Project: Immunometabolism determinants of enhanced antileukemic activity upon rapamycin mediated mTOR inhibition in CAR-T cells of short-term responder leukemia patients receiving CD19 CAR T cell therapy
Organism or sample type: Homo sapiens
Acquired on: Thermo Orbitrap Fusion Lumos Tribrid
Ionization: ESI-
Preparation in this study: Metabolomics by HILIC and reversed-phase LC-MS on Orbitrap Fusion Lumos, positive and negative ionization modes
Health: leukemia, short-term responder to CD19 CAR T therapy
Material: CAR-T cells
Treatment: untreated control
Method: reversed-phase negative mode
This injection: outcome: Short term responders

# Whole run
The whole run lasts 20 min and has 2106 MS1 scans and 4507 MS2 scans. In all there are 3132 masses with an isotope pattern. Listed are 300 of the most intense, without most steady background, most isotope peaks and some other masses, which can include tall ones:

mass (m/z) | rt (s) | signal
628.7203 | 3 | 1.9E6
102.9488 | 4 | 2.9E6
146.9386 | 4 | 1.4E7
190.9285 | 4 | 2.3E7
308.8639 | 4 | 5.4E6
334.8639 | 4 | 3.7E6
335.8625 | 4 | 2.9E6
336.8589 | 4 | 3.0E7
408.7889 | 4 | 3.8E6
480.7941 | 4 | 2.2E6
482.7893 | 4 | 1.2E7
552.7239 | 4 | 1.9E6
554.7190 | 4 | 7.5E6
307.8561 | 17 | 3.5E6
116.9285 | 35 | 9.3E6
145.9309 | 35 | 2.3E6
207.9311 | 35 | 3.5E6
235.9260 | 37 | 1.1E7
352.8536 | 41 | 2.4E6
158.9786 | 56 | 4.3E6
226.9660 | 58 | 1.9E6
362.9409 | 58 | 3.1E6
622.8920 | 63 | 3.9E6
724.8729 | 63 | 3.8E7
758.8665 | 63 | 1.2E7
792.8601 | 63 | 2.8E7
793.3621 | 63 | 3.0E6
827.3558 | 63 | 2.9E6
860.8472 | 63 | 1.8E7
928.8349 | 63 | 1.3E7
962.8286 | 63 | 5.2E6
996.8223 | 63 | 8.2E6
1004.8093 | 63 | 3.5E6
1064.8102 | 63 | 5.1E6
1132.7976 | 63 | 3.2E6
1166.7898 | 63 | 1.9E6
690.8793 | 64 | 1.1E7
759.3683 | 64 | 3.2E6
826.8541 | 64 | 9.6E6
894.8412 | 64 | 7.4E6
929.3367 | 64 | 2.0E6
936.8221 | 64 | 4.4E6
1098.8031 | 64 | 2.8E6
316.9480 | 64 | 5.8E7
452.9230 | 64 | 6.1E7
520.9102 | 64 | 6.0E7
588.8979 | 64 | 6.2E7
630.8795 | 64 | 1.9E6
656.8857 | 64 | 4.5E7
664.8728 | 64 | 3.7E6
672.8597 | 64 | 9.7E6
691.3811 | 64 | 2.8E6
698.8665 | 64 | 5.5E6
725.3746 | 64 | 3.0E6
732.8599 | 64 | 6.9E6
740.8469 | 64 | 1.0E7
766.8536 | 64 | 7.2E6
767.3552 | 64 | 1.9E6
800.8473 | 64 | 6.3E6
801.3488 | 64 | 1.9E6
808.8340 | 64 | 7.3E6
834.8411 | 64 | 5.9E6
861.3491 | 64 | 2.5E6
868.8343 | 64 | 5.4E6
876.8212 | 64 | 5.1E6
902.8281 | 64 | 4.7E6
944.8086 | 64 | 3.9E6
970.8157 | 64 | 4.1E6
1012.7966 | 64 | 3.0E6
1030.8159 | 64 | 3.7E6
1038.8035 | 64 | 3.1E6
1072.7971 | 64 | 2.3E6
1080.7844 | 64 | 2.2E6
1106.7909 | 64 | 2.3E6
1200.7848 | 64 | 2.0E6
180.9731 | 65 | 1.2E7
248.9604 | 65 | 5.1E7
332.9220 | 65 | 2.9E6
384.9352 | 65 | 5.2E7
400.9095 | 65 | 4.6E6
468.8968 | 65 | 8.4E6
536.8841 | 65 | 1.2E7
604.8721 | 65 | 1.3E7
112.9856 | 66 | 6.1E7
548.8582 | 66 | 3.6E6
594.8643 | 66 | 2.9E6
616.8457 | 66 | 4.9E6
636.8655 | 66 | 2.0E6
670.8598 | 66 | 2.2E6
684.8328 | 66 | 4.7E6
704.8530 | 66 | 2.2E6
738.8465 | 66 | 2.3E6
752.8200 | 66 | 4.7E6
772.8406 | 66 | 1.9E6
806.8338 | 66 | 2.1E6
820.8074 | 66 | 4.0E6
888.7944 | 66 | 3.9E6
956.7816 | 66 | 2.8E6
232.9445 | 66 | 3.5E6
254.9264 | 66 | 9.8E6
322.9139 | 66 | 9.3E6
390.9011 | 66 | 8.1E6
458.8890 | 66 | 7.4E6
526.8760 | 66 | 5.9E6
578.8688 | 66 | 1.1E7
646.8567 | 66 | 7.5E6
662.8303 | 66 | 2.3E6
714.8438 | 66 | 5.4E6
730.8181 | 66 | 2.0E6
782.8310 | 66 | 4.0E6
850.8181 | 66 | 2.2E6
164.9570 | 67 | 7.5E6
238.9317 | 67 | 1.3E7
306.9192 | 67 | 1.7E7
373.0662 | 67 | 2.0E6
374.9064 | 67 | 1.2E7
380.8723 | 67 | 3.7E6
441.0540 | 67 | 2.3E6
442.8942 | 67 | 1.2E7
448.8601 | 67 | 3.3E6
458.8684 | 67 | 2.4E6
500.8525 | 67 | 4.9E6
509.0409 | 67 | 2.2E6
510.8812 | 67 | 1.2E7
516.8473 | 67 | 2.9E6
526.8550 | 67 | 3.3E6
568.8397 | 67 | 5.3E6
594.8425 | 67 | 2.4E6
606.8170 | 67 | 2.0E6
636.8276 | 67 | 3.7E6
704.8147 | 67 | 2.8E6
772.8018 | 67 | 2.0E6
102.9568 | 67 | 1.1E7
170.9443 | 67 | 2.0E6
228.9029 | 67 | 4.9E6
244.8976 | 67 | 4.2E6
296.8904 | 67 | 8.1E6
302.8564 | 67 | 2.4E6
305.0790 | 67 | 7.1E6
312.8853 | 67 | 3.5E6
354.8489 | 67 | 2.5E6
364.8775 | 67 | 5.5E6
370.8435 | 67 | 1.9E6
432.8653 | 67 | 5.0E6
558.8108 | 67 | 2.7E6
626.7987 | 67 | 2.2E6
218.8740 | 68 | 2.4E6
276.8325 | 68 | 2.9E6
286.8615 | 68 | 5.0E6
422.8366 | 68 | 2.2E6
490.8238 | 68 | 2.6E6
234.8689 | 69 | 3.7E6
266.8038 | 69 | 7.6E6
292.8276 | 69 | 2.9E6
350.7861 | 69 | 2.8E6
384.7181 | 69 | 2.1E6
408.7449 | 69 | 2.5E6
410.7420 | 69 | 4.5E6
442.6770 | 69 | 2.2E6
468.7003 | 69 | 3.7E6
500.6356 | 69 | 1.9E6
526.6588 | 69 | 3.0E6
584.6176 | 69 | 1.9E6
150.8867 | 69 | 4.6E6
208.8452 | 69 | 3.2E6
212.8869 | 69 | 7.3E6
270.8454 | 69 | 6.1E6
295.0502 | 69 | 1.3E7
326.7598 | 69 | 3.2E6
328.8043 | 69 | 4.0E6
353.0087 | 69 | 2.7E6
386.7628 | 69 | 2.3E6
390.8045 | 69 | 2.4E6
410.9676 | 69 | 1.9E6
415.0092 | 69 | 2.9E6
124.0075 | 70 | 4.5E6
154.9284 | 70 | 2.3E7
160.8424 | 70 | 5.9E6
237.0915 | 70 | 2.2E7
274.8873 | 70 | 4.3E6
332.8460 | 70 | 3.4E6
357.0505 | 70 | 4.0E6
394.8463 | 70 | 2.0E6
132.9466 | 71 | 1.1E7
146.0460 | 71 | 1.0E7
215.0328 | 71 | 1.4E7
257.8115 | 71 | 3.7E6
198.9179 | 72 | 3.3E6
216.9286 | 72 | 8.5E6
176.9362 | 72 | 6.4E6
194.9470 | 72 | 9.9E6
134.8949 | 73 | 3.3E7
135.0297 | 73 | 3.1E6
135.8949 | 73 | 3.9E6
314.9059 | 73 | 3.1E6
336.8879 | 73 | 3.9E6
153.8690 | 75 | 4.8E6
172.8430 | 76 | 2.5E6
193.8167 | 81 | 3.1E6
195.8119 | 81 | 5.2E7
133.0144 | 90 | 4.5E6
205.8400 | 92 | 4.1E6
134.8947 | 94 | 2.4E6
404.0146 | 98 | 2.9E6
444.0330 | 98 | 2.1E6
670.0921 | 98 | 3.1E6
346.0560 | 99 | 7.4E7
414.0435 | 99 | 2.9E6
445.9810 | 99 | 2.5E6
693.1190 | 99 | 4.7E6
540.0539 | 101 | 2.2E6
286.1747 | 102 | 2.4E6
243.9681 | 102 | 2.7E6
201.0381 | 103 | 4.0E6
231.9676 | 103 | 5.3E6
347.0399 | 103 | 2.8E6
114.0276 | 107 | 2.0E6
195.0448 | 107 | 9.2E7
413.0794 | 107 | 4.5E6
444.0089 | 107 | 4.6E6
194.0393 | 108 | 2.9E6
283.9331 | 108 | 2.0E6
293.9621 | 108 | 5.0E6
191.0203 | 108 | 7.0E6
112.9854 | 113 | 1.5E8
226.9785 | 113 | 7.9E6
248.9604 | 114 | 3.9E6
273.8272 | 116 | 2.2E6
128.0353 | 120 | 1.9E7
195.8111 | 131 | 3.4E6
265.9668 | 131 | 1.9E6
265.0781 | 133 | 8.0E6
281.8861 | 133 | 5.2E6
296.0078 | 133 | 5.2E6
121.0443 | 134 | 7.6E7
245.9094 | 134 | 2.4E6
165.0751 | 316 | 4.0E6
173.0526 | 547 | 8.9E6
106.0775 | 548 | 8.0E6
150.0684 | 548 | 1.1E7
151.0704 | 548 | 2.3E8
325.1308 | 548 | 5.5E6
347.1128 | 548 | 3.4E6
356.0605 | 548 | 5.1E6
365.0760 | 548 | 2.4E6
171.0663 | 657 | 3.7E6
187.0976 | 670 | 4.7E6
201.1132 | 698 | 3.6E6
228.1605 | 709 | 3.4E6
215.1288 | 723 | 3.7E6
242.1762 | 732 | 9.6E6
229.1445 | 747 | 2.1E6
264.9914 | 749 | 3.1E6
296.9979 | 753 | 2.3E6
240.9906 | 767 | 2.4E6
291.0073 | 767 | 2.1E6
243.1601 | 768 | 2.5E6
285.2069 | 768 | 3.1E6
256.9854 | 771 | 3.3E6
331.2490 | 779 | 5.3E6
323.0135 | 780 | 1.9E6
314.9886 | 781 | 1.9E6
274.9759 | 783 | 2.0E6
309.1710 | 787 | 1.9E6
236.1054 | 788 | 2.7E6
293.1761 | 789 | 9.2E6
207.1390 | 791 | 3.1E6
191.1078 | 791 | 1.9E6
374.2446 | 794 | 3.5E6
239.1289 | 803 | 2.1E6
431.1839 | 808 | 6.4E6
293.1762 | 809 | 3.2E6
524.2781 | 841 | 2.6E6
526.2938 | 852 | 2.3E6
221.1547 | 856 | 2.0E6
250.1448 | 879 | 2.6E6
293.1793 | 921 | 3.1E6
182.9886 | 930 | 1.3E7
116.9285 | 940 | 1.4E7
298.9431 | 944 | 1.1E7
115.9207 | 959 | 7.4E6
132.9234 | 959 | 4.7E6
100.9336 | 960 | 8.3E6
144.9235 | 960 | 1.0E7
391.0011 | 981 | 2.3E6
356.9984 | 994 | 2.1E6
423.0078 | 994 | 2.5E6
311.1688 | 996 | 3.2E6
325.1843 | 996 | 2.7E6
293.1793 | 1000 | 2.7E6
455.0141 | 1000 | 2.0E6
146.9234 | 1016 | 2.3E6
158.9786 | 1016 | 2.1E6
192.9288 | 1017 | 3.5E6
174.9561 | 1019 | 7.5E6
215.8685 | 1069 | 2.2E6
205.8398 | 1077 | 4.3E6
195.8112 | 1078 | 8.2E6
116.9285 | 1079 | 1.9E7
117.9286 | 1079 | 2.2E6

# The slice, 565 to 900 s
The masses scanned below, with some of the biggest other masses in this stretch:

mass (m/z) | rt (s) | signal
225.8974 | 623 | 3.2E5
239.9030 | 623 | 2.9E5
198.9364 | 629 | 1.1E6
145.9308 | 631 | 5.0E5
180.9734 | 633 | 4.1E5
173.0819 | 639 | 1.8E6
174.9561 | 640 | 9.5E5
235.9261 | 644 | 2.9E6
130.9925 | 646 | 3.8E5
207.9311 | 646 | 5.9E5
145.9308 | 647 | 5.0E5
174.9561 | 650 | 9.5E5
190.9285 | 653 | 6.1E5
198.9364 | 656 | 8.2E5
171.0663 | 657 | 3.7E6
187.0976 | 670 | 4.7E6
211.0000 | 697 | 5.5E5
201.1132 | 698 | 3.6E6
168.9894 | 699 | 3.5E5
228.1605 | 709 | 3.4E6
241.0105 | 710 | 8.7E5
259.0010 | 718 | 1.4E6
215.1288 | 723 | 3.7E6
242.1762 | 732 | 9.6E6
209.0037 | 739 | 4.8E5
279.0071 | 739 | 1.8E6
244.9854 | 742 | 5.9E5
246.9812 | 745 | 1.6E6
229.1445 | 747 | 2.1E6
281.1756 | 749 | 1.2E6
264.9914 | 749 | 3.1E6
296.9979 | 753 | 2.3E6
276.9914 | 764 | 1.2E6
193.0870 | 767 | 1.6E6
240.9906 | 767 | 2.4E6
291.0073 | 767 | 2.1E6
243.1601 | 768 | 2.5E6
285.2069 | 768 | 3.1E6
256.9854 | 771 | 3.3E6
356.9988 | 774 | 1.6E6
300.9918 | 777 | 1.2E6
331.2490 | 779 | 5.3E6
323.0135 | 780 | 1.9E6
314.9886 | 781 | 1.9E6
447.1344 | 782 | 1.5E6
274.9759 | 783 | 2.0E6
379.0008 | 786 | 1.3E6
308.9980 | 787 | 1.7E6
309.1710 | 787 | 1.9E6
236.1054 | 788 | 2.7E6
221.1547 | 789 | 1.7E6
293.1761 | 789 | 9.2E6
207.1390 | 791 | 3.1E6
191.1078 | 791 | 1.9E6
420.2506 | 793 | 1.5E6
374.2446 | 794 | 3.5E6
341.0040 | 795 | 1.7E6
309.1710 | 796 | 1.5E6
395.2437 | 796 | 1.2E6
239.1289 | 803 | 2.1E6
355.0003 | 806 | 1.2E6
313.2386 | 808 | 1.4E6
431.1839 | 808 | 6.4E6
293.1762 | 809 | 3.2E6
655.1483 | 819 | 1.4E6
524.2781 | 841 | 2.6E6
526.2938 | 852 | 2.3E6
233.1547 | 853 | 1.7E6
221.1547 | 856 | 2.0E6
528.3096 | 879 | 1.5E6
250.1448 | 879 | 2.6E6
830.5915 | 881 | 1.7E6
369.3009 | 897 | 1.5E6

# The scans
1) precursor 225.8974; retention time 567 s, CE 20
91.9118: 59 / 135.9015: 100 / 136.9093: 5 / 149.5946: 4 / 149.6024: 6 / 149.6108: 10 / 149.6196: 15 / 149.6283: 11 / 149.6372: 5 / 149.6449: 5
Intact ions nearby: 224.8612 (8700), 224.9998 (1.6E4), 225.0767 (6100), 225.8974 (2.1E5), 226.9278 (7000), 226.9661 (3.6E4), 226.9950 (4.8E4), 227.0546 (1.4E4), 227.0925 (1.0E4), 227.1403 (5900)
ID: Reads as inorganic or metal-containing ion. (p = 0.80)

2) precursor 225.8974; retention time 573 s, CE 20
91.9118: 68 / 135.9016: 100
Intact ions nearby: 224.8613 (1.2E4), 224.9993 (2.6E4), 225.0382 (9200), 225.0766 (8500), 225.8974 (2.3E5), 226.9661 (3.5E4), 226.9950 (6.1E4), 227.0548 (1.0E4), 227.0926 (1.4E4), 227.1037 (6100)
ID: Reads as inorganic or metal-containing ion. (p = 0.80)

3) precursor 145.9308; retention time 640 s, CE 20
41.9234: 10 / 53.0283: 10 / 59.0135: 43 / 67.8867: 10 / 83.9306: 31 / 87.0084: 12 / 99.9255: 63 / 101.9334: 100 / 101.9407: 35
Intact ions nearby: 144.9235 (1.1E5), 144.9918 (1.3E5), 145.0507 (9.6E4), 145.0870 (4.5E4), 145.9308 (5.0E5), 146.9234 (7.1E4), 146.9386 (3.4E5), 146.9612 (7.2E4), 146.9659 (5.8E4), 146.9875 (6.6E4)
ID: Reads as inorganic or metal-containing ion. (p = 0.80)

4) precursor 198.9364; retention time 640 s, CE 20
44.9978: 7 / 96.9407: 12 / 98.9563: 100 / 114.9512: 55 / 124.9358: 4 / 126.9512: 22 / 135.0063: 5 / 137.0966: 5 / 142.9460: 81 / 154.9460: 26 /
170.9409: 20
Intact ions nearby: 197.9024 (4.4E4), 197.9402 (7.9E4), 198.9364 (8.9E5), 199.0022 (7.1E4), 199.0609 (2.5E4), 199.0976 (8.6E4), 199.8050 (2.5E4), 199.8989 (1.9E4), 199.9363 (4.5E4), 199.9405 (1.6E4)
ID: Reads as inorganic or metal-containing ion. (p = 0.80)

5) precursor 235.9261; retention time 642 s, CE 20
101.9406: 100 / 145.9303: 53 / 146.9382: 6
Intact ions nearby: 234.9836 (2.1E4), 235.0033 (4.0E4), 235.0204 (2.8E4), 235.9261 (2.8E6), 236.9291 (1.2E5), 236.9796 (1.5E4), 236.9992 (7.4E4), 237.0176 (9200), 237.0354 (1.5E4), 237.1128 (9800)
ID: Reads as inorganic or metal-containing ion. (p = 0.80)

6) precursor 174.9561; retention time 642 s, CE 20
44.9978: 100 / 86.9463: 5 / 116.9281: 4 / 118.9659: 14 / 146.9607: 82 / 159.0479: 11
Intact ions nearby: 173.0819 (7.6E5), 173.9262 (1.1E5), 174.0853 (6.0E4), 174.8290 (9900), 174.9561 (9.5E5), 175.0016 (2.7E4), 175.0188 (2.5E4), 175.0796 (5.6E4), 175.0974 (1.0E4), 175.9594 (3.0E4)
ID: Reads as inorganic or metal-containing ion. (p = 0.80)

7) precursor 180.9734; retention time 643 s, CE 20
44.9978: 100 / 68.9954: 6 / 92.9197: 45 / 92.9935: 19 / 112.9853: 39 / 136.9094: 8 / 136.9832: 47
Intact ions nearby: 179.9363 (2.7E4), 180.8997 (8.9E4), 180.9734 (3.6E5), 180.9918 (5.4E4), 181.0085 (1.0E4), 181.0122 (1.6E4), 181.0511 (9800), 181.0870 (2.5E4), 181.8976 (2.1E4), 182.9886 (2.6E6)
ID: Reads as inorganic or metal-containing ion. (p = 0.80)

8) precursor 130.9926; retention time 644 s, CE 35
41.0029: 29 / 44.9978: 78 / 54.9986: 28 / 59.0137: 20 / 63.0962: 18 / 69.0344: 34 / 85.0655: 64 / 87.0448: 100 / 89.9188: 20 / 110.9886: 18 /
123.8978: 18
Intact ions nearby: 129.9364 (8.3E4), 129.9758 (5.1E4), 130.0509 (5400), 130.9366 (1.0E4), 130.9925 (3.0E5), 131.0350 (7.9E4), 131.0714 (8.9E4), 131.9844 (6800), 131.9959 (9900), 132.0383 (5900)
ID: Unassigned.

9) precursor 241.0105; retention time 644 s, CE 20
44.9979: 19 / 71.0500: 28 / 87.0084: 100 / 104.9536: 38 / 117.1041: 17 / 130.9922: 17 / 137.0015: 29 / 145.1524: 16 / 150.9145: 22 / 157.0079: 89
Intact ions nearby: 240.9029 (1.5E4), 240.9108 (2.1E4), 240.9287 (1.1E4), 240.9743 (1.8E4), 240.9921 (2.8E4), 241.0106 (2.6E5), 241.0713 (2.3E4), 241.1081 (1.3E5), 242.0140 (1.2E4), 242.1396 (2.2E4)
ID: Composition C6H4F7O2-; not identified further. This scan alone may not settle the call. Much of the strong signal is not assigned to this ion.

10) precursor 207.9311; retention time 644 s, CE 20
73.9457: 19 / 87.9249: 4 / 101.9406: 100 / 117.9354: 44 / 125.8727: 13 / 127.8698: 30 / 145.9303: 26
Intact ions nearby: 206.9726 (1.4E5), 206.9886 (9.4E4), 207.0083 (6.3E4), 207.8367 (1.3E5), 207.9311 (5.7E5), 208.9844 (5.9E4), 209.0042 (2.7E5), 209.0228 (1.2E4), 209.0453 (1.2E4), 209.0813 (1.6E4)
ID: Reads as inorganic or metal-containing ion. (p = 0.80)

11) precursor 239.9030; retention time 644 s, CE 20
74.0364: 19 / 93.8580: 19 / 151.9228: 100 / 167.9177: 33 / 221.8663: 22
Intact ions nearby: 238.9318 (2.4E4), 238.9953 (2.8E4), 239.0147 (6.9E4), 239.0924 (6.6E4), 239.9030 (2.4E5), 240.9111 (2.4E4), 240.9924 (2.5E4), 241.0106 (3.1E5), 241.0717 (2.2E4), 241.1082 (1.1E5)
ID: Reads as inorganic or metal-containing ion. (p = 0.65)

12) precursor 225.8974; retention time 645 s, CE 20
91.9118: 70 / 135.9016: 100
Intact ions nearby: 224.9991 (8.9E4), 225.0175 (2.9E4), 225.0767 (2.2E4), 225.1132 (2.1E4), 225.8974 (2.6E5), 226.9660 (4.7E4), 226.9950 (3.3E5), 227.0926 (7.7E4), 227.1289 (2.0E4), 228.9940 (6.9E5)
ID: Reads as inorganic or metal-containing ion. This scan alone may not settle the call. (p = 0.78)

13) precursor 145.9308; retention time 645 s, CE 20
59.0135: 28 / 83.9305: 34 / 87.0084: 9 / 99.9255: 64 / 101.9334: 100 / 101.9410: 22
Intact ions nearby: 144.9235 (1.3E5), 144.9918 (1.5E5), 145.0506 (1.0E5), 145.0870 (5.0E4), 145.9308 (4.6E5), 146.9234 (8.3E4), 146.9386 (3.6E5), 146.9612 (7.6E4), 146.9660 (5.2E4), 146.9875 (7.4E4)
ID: Reads as inorganic or metal-containing ion. (p = 0.80)

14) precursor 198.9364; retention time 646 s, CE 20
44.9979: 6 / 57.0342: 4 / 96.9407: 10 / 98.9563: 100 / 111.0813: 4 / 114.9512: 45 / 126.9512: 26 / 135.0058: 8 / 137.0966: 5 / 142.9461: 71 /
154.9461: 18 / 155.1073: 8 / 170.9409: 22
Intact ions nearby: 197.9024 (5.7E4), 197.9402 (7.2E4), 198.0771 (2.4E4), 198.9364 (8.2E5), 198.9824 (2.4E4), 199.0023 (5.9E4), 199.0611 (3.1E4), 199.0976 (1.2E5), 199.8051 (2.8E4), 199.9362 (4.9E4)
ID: Reads as inorganic or metal-containing ion. (p = 0.80)

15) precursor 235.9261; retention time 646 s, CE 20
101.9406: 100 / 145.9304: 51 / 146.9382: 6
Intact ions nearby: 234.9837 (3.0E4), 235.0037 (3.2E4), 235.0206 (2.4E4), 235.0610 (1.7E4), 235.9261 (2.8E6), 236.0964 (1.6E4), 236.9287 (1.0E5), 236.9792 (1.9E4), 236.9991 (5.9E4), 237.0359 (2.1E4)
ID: Reads as inorganic or metal-containing ion. (p = 0.80)

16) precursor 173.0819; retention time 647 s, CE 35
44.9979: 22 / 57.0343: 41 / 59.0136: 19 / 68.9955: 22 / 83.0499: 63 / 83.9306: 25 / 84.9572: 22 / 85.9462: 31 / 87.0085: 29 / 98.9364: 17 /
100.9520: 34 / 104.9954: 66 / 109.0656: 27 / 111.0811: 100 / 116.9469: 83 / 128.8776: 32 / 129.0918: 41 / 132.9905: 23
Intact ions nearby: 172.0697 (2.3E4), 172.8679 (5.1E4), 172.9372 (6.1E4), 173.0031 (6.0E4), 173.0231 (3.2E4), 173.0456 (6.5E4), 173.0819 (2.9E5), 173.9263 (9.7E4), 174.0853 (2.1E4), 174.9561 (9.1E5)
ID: Composition C8H13O4-; not identified further. Much of the strong signal is not assigned to this ion. The spectrum may be mixed.

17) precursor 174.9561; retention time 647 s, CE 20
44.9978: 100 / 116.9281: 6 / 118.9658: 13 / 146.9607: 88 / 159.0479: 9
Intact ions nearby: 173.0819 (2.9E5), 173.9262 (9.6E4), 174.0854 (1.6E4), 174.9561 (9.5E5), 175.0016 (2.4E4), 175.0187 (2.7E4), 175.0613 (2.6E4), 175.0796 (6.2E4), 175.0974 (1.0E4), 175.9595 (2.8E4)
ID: Reads as inorganic or metal-containing ion. (p = 0.80)

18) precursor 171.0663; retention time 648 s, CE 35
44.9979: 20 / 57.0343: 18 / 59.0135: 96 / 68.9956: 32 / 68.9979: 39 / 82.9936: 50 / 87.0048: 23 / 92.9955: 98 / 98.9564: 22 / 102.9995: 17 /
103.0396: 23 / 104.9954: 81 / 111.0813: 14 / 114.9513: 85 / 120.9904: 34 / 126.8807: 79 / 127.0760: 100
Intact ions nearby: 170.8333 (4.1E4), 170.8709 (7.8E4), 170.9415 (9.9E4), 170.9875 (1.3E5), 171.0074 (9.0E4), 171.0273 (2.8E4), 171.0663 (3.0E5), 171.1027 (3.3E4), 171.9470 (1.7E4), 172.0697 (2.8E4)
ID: Ion formula probably C8H11O4-. Much of the strong signal is not assigned to this ion. The spectrum may be mixed.

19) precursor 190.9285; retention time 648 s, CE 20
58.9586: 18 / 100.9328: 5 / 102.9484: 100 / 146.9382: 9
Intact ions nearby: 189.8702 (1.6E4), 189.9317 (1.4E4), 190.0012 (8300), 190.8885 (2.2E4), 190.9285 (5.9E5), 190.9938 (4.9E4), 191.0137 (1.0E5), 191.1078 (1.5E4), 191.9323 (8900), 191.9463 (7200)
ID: Reads as inorganic or metal-containing ion. (p = 0.80)

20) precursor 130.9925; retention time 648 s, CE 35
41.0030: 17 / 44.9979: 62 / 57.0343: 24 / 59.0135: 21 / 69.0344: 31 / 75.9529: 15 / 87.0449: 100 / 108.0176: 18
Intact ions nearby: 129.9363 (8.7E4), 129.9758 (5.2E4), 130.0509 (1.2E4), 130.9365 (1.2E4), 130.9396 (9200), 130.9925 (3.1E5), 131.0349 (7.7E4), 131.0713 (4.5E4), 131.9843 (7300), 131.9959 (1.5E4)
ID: No annotation.

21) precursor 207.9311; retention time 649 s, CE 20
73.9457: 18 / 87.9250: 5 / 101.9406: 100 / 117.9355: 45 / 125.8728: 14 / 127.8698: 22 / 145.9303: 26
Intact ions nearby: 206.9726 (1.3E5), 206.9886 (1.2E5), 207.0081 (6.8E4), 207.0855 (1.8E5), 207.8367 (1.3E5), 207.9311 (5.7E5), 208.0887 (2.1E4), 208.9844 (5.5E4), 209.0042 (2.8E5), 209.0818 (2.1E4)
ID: Reads as inorganic or metal-containing ion. (p = 0.80)

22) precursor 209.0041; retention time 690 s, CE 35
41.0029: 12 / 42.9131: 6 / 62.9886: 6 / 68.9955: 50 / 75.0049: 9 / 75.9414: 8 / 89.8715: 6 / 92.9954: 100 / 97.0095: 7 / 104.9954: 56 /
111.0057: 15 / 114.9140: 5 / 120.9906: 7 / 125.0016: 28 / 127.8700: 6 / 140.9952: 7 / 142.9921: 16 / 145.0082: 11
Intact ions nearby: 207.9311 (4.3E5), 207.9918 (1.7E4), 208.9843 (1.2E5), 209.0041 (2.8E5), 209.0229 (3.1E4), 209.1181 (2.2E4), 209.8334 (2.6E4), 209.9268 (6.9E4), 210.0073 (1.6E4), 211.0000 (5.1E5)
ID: Ion formula probably C5H3F6O2-. (p = 0.51).
Peak assignments:
- m/z 145.0082 C4H2F5- (CHFO2 lost)
- m/z 142.9921 C4F5- (CH3FO2 lost)
- m/z 125.0016 C4HF4- (CH2F2O2 lost)
- m/z 111.0057 C3H2F3O- (C2HF3O lost)
- m/z 104.9954 C4F3-
- m/z 92.9954 C3F3- (C2H3F3O2 lost)
- m/z 75.0049 C3HF2- (C2H2F4O2 lost)
- m/z 68.9955 CF3- (C4H3F3O2 lost)
- m/z 62.9886 CFO2- (C4H3F5 lost)
- m/z 41.0029 C2HO- (C3H2F6O lost)

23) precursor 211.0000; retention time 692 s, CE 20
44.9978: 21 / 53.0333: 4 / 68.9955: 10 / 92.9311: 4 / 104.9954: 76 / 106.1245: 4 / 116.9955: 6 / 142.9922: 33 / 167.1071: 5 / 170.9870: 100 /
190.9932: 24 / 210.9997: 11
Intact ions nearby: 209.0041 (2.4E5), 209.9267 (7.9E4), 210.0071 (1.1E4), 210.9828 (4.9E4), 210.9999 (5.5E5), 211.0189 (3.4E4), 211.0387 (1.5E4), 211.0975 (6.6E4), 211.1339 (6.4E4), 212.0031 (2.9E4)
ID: Ion formula probably C5H2F7O-. This scan alone may not settle the call. (p = 0.84).
Peak assignments:
- m/z 210.9997 C5H2F7O- precursor
- m/z 190.9932 C5HF6O- (HF lost)
- m/z 142.9922 C4F5- (CH2F2O lost)
- m/z 116.9955 C2HF4O- (C3HF3 lost)
- m/z 104.9954 C4F3-
- m/z 68.9955 CF3- (C4H2F4O lost)

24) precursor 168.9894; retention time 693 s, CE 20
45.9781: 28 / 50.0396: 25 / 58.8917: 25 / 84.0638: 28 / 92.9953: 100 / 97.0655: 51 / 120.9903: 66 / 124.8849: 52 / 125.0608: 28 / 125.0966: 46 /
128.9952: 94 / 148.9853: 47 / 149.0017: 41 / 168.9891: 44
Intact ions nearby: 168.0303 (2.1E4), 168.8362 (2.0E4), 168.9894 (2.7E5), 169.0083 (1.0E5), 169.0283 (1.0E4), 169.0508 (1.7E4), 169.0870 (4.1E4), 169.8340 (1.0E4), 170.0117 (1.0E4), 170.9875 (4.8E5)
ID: No annotation.

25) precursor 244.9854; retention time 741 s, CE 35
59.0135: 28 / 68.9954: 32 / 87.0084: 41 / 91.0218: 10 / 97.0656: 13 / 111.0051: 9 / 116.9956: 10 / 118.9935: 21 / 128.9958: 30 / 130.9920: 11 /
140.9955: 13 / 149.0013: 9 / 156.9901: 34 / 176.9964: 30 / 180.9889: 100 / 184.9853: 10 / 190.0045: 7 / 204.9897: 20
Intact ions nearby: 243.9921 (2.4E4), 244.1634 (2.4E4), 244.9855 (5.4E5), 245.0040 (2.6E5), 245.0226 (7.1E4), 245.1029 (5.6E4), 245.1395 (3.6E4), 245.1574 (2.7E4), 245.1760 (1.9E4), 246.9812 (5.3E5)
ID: No confident match or formula.

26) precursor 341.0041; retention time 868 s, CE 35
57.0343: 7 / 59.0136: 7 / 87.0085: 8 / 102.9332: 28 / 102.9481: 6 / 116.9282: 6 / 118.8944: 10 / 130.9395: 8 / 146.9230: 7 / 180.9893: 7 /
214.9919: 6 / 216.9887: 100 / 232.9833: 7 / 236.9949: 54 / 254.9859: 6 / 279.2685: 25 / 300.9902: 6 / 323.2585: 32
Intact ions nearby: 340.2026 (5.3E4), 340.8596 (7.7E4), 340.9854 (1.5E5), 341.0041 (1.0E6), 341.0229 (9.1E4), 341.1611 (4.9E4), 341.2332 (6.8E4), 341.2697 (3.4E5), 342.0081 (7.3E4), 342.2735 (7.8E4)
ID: Unknown.

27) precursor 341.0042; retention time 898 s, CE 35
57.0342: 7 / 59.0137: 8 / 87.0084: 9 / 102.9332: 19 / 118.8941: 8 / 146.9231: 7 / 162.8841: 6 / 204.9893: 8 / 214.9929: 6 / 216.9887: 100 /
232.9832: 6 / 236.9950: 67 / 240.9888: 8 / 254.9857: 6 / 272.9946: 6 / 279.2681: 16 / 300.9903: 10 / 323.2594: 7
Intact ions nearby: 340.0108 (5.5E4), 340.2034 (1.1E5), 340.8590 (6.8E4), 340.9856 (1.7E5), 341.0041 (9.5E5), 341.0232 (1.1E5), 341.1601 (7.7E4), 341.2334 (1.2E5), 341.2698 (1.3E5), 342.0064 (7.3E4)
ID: No confident match or formula.

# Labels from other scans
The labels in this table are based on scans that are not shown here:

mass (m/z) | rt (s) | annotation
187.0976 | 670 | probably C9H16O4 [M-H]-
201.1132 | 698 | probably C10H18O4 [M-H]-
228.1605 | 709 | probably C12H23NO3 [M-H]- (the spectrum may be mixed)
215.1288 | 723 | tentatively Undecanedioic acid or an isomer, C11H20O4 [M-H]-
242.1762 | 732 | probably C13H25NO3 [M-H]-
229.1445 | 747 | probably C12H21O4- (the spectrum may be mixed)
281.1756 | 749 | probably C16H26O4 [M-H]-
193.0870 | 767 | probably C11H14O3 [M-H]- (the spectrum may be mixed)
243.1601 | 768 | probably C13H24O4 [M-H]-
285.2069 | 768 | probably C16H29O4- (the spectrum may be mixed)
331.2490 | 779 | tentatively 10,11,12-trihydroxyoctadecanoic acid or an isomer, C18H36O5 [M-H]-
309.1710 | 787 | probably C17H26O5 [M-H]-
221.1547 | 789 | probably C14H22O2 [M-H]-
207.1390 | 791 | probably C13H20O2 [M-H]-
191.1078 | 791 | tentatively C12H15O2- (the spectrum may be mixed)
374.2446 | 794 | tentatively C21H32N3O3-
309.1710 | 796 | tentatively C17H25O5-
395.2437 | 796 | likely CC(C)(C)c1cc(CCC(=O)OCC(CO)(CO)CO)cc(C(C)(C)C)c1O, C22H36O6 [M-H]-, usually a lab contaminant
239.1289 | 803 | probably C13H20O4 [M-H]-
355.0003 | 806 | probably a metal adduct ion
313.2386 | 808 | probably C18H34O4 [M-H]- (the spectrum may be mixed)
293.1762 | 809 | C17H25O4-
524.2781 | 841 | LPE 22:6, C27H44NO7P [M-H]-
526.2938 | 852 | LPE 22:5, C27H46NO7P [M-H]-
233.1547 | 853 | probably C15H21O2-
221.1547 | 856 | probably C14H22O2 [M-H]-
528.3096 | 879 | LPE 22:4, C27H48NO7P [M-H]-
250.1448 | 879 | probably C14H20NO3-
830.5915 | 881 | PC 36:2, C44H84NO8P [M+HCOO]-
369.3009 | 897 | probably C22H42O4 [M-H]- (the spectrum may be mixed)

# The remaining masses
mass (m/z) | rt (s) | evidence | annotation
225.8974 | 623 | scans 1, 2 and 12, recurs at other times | probably an inorganic or metal-containing ion (perhaps background, or a peak's tail)
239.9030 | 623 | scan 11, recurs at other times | probably an inorganic or metal-containing ion (perhaps background, or a peak's tail)
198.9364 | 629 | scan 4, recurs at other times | probably an inorganic or metal-containing ion (perhaps background, or a peak's tail)
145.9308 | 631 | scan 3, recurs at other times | probably an inorganic or metal-containing ion (perhaps background, or a peak's tail)
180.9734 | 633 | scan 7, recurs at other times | probably an inorganic or metal-containing ion (perhaps background, or a peak's tail)
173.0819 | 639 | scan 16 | probably C8H13O4- (the spectrum may be mixed)
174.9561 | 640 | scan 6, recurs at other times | probably an inorganic or metal-containing ion (perhaps background, or a peak's tail)
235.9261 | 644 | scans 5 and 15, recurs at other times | probably an inorganic or metal-containing ion (perhaps background, or a peak's tail)
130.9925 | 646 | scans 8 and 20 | unknown
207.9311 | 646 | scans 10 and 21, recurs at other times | probably an inorganic or metal-containing ion (perhaps background, or a peak's tail)
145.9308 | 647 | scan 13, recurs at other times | probably an inorganic or metal-containing ion (perhaps background, or a peak's tail)
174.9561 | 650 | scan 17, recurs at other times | probably an inorganic or metal-containing ion (perhaps background, or a peak's tail)
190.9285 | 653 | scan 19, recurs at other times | probably an inorganic or metal-containing ion (perhaps background, or a peak's tail)
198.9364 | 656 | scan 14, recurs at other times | probably an inorganic or metal-containing ion (perhaps background, or a peak's tail)
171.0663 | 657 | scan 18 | tentatively C8H11O4- (the spectrum may be mixed)
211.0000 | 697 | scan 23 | tentatively C5H2F7O-
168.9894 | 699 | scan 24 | unknown
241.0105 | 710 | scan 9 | probably C6H4F7O2- (the spectrum may be mixed)
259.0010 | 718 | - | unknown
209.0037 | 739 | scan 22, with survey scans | probably an isotope peak of 207.0052, and not the ion that its scan alone suggests
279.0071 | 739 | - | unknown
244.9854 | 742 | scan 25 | unknown
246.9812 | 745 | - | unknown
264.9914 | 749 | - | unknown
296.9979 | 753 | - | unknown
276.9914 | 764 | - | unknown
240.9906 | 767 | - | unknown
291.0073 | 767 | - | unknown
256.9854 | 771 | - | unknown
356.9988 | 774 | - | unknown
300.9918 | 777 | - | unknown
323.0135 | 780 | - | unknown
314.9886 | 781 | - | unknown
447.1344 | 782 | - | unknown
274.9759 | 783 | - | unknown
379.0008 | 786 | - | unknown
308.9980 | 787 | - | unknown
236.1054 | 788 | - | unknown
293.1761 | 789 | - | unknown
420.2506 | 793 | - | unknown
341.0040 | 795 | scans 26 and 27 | unknown
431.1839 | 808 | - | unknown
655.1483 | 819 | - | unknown